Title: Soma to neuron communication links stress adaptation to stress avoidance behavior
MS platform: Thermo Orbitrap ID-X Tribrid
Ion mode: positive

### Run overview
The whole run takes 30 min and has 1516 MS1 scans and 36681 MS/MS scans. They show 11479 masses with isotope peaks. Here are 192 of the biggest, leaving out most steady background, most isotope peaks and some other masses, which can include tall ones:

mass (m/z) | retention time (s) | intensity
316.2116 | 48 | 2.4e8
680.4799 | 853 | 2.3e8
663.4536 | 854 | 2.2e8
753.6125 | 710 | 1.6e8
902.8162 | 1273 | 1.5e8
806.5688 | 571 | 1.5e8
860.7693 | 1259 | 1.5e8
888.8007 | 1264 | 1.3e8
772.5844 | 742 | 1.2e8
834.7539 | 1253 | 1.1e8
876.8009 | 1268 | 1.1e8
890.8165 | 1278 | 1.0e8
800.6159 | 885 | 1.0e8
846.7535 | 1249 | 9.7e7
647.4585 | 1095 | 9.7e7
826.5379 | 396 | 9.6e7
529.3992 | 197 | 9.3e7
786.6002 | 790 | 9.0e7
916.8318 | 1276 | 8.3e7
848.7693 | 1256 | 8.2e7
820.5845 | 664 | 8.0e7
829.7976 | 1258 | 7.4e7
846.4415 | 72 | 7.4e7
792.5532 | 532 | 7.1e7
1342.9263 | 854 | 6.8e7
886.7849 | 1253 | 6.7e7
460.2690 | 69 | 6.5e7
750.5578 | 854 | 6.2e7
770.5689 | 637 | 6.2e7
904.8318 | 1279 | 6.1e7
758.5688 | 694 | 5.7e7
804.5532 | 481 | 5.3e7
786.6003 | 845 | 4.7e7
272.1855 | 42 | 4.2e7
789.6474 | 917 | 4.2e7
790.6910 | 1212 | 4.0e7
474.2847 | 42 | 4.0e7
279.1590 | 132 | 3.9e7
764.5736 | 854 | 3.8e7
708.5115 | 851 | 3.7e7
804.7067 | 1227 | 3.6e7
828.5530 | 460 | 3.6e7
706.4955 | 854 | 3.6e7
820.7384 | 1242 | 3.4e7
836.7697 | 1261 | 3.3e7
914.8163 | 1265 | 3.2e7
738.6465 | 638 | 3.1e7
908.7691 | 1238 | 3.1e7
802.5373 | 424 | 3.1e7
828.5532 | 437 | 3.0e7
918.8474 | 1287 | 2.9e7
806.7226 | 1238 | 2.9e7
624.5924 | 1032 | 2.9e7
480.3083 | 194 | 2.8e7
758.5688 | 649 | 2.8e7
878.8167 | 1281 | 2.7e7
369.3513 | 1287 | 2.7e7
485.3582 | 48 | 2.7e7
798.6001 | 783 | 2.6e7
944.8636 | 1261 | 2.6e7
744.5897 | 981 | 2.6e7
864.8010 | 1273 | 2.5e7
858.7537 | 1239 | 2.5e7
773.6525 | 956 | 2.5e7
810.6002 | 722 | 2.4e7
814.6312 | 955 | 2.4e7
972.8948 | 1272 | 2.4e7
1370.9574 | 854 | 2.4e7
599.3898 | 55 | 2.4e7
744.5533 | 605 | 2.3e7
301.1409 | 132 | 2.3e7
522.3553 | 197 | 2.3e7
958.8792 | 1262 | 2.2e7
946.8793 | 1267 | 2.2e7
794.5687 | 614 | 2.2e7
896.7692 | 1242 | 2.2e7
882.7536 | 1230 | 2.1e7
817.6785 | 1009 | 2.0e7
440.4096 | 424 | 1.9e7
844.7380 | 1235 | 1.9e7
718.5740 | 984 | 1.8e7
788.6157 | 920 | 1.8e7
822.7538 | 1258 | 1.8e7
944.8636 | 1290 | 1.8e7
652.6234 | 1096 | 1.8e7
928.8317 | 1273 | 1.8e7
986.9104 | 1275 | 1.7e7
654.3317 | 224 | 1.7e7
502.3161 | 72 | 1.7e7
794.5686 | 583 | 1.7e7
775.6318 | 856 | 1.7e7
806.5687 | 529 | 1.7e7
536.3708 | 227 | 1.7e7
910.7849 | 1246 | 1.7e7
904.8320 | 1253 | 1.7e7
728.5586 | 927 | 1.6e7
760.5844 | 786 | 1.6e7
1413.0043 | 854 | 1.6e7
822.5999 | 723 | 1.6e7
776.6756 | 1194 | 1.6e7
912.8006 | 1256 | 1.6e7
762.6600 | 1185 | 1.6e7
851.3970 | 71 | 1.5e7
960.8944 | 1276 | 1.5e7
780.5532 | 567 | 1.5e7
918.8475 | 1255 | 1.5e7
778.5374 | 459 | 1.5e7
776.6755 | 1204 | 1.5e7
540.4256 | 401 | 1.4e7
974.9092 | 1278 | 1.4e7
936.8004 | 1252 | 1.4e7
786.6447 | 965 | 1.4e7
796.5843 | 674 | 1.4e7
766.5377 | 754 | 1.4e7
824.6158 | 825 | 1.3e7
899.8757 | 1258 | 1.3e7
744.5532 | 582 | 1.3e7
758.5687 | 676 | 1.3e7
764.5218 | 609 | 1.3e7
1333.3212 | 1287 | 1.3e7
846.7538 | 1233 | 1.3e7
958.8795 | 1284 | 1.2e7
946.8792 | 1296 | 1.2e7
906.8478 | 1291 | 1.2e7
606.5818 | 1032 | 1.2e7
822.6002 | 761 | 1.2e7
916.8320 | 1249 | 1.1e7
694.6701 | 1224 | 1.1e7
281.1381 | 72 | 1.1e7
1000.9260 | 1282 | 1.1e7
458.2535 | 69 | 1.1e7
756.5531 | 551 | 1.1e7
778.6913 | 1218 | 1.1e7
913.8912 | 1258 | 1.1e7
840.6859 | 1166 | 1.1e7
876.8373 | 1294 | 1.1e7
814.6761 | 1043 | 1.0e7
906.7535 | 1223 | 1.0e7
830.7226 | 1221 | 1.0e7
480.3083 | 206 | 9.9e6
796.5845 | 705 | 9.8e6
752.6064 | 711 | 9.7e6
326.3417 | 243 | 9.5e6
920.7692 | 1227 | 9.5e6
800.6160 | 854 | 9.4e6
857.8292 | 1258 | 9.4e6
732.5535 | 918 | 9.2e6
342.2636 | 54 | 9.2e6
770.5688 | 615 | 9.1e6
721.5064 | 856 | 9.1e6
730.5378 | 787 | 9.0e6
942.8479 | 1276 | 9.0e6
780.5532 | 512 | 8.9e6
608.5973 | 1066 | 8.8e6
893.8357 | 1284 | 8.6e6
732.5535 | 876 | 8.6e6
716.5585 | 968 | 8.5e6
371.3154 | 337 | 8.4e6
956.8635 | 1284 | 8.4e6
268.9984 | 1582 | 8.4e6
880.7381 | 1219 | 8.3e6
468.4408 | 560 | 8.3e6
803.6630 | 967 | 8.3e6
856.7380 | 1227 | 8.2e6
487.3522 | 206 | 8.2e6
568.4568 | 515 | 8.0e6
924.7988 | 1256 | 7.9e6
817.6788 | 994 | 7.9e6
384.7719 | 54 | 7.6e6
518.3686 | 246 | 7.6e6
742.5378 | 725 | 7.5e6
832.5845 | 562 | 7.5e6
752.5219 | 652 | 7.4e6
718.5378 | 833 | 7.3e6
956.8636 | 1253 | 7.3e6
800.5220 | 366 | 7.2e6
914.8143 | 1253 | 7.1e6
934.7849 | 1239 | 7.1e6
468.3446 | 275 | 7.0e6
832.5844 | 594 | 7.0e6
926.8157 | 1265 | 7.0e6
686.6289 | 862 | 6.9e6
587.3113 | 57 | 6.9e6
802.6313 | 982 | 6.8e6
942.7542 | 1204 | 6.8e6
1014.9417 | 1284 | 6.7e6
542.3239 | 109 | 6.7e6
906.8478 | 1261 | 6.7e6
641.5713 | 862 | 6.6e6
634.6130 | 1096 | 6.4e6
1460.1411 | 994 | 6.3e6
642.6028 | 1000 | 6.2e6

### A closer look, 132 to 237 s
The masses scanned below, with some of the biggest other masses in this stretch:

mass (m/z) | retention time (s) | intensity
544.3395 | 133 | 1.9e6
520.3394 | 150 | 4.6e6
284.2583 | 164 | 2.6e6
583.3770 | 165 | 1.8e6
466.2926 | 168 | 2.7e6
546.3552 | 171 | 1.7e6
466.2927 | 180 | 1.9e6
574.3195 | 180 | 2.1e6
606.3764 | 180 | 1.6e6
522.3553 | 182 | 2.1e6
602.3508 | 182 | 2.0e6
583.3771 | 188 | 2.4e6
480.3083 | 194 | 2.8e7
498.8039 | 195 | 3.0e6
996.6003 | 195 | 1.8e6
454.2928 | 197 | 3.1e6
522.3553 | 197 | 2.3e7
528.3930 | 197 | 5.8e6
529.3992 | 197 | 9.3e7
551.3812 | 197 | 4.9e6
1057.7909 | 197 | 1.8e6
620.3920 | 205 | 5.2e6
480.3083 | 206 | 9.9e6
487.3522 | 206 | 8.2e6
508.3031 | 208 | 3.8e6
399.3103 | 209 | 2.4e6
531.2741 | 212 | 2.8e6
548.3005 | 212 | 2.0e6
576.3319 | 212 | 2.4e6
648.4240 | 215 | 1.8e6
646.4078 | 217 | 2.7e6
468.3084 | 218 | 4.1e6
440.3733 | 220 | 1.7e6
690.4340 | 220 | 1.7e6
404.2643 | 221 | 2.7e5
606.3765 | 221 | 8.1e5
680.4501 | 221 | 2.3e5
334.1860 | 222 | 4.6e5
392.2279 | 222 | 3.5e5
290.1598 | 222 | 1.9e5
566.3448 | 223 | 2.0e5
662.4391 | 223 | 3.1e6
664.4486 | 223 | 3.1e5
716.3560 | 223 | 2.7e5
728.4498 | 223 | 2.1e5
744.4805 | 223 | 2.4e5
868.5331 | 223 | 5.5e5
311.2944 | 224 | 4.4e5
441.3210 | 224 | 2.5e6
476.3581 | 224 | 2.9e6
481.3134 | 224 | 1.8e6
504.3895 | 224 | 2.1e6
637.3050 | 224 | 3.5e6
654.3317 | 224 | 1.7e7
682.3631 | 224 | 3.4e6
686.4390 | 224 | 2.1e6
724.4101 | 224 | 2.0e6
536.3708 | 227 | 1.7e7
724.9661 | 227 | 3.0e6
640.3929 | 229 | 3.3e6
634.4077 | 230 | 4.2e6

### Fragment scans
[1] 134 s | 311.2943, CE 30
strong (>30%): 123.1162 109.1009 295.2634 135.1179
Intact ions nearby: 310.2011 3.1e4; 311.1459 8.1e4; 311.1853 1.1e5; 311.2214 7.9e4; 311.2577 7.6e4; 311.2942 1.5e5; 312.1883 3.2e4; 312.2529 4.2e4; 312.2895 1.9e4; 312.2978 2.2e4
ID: Composition C20H39O2+; not identified further.
Peak assignments:
109.1009 C8H13+
123.1162 C9H15+ loss of C11H24O2
295.2634 C19H35O2+ loss of CH4

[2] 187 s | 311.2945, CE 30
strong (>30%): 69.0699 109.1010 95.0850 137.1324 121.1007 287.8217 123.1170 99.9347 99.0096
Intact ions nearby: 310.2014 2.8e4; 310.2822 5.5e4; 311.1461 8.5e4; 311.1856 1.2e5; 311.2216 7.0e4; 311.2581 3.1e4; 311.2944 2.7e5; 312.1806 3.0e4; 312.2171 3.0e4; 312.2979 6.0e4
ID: Composition C20H39O2+; not identified further.
Peak assignments:
69.0699 C5H9+
95.0850 C7H11+
109.1010 C8H13+
121.1007 C9H13+
123.1170 C9H15+ loss of C11H24O2
137.1324 C10H17+ loss of C10H22O2

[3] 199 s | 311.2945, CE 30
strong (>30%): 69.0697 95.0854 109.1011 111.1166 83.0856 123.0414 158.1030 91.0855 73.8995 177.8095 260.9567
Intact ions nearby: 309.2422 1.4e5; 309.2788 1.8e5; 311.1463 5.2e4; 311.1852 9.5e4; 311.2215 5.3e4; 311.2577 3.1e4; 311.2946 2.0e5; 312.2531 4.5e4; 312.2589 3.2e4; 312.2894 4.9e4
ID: Composition C20H39O2+; not identified further.
Chance of each structure for C20H38O2 [M+H]+:
oleyl acetate, CCCCCCCCC=CCCCCCCCCOC(C)=O, p=0.29
2-[(9Z,12Z)-octadeca-9,12-dienoxy]ethanol, CCCCCC=CCC=CCCCCCCCCOCCO, p=0.13
13E-Octadecenyl acetate, CCCCC=CCCCCCCCCCCCCOC(C)=O, p=0.07
something else, p=0.51
Peak assignments:
69.0697 C5H9+
83.0856 C6H11+
95.0854 C7H11+
109.1011 C8H13+
111.1166 C8H15+

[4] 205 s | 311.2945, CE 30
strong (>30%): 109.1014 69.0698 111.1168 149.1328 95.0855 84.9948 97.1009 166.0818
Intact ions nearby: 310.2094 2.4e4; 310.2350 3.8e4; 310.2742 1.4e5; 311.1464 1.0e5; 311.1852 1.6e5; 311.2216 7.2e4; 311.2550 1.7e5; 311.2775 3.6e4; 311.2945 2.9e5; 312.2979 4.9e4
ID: Composition C20H39O2+; not identified further.
Peak assignments:
69.0698 C5H9+
95.0855 C7H11+
97.1009 C7H13+
109.1014 C8H13+
111.1168 C8H15+
149.1328 C11H17+

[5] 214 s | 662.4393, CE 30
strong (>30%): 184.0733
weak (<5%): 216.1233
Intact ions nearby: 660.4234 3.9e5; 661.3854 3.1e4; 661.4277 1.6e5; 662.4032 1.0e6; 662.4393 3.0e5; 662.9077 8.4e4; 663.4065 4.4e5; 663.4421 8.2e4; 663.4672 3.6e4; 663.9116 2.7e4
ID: Probably PS O-28:2, C34H64NO9P, as [M+H]+. The spectrum may be mixed.
Peak assignments:
184.0733 C5H15NO4P+

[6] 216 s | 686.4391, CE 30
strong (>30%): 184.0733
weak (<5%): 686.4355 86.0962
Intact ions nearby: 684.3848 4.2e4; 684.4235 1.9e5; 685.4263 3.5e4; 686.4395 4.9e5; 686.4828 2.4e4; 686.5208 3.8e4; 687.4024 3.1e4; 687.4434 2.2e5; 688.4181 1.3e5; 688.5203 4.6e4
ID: Probably PS O-30:4, C36H64NO9P, as [M+H]+.
Peak assignments:
184.0733 C5H15NO4P+
686.4355 C36H65NO9P+ precursor

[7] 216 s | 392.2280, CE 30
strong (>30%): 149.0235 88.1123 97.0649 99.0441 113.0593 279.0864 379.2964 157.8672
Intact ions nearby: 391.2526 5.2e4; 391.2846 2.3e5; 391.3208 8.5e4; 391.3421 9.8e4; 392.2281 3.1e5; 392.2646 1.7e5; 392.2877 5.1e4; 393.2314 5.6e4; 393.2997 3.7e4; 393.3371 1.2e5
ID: Tentative composition C18H34NO8+. The spectrum may be mixed.
Peak assignments:
88.1123 C5H14N+
97.0649 C6H9O+
99.0441 C5H7O2+
113.0593 C6H9O2+
149.0235 C8H5O3+

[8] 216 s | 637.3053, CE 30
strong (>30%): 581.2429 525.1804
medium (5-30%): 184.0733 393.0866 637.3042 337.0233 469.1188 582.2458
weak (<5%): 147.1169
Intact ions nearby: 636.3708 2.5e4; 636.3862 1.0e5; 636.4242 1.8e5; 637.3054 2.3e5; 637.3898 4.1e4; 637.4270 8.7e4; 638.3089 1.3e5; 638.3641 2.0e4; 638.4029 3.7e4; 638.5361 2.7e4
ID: Tentative composition C33H51O8P2+.
Chance of each structure for C33H50O8P2 [M+H]+:
CC(C)(C)c1ccc(OP2(=O)OCC3(CO2)COP(=O)(Oc2ccc(C(C)(C)C)cc2C(C)(C)C)OC3)c(C(C)(C)C)c1, p=0.47
something else, p=0.53
Peak assignments:
337.0233 C11H15O8P2+
393.0866 C15H23O8P2+
525.1804 C25H35O8P2+ loss of C8H16
581.2429 C29H43O8P2+ loss of C4H8
637.3042 C33H51O8P2+ precursor

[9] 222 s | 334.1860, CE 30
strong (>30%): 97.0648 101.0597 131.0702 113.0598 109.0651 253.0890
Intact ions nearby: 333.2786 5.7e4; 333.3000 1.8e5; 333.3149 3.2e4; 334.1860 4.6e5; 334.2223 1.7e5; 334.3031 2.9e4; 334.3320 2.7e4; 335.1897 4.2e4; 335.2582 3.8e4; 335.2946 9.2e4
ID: C15H28NO7+; most likely C15H24O7 as [M+NH4]+. No structure assigned.
Peak assignments:
97.0648 C6H9O+
101.0597 C5H9O2+
109.0651 C7H9O+
113.0598 C6H9O2+
131.0702 C6H11O3+

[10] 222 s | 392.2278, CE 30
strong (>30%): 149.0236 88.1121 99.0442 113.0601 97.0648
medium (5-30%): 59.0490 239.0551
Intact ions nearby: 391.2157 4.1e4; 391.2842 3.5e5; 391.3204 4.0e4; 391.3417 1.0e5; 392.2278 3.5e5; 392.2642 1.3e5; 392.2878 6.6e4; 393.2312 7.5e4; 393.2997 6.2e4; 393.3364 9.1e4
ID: Tentative composition C18H34NO8+. The spectrum may be mixed.
Peak assignments:
59.0490 C3H7O+
88.1121 C5H14N+
97.0648 C6H9O+
99.0442 C5H7O2+
113.0601 C6H9O2+
149.0236 C8H5O3+

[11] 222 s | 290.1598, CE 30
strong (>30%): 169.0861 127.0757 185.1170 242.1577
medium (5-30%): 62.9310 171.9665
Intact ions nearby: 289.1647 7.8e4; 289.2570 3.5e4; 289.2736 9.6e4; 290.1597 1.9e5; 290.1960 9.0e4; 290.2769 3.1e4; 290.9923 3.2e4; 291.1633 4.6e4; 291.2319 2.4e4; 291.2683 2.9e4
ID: C13H24NO6+; most likely C13H20O6 as [M+NH4]+. No structure assigned. This scan alone may not settle the call.
Peak assignments:
127.0757 C7H11O2+ loss of C6H13NO4
169.0861 C9H13O3+ loss of C4H11NO3
185.1170 C10H17O3+ loss of C3H7NO3

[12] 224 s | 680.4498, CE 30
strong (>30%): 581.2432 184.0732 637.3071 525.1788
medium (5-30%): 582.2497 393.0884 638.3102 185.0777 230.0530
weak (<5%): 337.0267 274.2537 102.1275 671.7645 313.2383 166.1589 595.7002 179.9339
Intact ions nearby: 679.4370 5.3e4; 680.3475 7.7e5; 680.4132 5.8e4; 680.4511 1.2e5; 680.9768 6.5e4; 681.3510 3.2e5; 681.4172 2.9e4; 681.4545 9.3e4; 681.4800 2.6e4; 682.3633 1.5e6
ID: Tentative composition C34H67NO10P+. Much of the strong signal is not assigned to this ion. The spectrum may be mixed.

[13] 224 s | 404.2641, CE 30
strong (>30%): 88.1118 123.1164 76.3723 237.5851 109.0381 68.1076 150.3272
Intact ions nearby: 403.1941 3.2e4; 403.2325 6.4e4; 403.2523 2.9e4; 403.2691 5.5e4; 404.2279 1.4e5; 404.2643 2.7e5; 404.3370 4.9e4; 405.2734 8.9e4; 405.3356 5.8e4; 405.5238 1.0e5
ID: Tentative composition C20H38NO7+. This scan alone may not settle the call. Much of the strong signal is not assigned to this ion.

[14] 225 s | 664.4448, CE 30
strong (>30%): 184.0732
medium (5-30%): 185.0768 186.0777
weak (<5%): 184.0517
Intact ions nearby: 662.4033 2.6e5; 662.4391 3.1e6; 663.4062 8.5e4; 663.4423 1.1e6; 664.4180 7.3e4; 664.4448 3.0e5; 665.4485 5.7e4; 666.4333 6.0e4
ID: A weak lead: PS O-28:2, C34H64NO9P, [M+H]+. What was isolated is the M+2 isotope of that ion.

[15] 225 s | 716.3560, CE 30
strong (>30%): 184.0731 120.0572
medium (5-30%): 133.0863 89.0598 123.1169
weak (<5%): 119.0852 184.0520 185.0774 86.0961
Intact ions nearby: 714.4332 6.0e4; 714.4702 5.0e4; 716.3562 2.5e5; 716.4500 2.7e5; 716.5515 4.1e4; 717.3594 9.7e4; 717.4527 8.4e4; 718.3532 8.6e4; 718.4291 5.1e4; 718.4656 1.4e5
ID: Fragments with one fitting formula: 123.1169 C9H15+, 89.0598 C4H9O2+. The spectrum may be mixed.

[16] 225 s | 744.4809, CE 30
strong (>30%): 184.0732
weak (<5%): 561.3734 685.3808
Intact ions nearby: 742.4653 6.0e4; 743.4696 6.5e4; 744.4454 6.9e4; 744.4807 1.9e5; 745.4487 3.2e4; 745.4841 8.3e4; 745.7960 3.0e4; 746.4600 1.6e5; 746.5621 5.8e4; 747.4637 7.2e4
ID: C39H71NO10P+; most likely C39H70NO10P as [M+H]+. No structure assigned. Class: Glycerophospholipids.
Peak assignments:
184.0732 C5H15NO4P+

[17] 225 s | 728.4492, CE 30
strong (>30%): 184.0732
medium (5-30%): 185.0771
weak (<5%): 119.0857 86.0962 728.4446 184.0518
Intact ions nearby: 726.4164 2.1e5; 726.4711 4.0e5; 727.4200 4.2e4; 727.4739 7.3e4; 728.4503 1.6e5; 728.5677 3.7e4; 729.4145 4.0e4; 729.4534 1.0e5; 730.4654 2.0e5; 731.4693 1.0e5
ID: C38H67NO10P+; most likely C38H66NO10P as [M+H]+. No structure assigned.
Peak assignments:
119.0857 C9H11+
184.0732 C5H15NO4P+
728.4446 C38H67NO10P+ precursor

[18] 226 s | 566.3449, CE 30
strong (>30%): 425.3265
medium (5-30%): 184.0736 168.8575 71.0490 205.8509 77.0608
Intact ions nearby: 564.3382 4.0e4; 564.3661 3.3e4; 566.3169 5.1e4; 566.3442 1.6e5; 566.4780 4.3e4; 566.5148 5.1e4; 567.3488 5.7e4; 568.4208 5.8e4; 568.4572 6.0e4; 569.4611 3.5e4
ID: Neutral losses: C2H8NO4P to 425.3265. Fragments with one fitting formula: 71.0490 C4H7O+.

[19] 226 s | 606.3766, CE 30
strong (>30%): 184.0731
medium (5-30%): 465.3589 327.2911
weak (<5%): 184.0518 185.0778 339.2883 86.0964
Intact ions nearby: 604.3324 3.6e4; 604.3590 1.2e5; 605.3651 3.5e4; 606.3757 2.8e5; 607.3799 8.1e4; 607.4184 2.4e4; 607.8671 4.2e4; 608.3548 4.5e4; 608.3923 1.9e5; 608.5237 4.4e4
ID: Tentative composition C30H57NO9P+.
Peak assignments:
184.0731 C5H15NO4P+

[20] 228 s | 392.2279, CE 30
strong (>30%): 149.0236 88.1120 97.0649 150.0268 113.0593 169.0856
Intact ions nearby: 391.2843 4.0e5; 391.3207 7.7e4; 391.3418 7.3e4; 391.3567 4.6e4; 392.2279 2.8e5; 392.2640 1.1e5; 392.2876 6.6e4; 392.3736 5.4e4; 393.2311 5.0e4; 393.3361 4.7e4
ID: Tentative composition C18H34NO8+. This scan alone may not settle the call. The spectrum may be mixed.
Peak assignments:
88.1120 C5H14N+
97.0649 C6H9O+
113.0593 C6H9O2+
149.0236 C8H5O3+
169.0856 C9H13O3+

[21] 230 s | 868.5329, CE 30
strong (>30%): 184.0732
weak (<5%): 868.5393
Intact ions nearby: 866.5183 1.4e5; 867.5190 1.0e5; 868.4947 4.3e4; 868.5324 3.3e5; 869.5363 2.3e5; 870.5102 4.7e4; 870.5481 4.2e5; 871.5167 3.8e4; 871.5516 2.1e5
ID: Tentative composition C46H79NO12P+.
Peak assignments:
184.0732 C5H15NO4P+
868.5393 C46H79NO12P+ precursor

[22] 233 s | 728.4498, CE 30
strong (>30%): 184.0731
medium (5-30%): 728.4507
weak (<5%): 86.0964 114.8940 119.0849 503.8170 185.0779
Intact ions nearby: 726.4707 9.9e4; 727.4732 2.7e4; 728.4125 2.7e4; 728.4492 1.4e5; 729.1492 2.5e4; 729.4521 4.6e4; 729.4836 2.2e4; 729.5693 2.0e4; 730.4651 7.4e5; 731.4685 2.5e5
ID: Tentative composition C36H68NNaO10P+. Class: Glycerophospholipids. This ion alone may not settle the call.
Peak assignments:
86.0964 C5H12N+
728.4507 C36H68NNaO10P+ precursor

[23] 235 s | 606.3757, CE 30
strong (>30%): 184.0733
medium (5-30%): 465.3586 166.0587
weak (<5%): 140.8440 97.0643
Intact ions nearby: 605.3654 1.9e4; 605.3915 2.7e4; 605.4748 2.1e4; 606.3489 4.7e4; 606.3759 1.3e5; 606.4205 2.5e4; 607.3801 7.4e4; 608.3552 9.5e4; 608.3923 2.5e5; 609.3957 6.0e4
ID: Tentative composition C30H57NO9P+.
Peak assignments:
97.0643 C6H9O+
184.0733 C5H15NO4P+

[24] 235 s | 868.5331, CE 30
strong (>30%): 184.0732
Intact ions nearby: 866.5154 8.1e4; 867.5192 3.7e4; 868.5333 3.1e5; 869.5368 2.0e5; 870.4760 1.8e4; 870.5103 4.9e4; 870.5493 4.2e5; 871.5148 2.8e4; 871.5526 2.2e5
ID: Tentative composition C46H79NO12P+.
Peak assignments:
184.0732 C5H15NO4P+

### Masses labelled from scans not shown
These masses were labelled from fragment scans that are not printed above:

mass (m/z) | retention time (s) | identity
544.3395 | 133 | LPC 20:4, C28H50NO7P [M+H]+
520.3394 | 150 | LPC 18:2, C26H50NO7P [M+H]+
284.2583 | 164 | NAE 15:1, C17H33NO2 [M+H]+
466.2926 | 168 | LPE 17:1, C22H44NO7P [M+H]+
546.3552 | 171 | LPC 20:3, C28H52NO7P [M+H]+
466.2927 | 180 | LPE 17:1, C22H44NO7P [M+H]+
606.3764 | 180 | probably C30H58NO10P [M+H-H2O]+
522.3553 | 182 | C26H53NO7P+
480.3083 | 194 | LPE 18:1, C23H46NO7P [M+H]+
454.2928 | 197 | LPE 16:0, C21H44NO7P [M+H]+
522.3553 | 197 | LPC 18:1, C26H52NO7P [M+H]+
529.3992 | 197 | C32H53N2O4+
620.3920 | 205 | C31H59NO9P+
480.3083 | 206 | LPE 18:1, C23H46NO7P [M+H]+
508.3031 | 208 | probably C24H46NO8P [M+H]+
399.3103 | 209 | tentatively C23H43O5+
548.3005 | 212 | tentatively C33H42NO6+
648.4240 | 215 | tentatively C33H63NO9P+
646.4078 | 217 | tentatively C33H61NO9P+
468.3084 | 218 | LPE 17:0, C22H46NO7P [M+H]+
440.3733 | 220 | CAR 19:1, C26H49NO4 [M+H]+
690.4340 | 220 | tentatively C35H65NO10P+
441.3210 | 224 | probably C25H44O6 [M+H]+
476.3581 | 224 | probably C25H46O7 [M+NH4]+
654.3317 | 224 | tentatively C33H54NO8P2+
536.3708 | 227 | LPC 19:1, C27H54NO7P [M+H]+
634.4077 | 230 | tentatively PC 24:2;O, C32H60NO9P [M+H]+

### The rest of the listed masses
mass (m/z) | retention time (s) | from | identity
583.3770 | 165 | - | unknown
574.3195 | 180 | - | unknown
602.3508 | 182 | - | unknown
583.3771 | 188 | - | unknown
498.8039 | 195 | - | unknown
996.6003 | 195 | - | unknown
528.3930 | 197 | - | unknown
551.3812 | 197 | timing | probably [M+Na]+ of the molecule that gives 529.3992 (C32H52N2O4)
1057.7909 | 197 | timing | probably [2M+H]+ of the molecule that gives 529.3992 (C32H52N2O4)
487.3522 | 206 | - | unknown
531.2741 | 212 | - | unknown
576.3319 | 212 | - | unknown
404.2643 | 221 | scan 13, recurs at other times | tentatively C20H38NO7+ (the spectrum may be mixed) (perhaps background, or a peak's tail)
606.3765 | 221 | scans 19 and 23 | tentatively C30H57NO9P+
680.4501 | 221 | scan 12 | tentatively C34H67NO10P+ (the spectrum may be mixed)
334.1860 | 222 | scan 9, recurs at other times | probably C15H24O7 [M+NH4]+ (perhaps background, or a peak's tail)
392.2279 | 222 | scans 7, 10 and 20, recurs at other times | tentatively C18H34NO8+ (the spectrum may be mixed) (perhaps background, or a peak's tail)
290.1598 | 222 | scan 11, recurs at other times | probably C13H20O6 [M+NH4]+ (perhaps background, or a peak's tail)
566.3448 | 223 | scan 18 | unknown
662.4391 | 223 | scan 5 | likely PS O-28:2, C34H64NO9P [M+H]+ (the spectrum may be mixed)
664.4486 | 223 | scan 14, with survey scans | probably an isotope peak of 662.4391
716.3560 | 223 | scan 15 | unknown
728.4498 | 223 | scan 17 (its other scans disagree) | probably C38H66NO10P [M+H]+
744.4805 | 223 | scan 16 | probably C39H70NO10P [M+H]+
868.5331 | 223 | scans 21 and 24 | tentatively C46H79NO12P+
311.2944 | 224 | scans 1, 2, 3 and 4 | C20H39O2+
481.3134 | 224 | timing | probably [M+Na]+ of the molecule that gives 476.3581 (C25H46O7)
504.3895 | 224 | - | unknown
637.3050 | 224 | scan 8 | tentatively C33H51O8P2+
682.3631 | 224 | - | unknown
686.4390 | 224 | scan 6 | likely PS O-30:4, C36H64NO9P [M+H]+
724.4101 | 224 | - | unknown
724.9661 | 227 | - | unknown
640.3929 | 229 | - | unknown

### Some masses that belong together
- At 197 s, 3 masses probably come from one molecule, C32H52N2O4: 529.3992 [M+H]+, 551.3812 [M+Na]+ and 1057.7909 [2M+H]+.
- At 224 s, 2 masses probably come from one molecule, C25H46O7: 476.3581 [M+NH4]+ and 481.3134 [M+Na]+.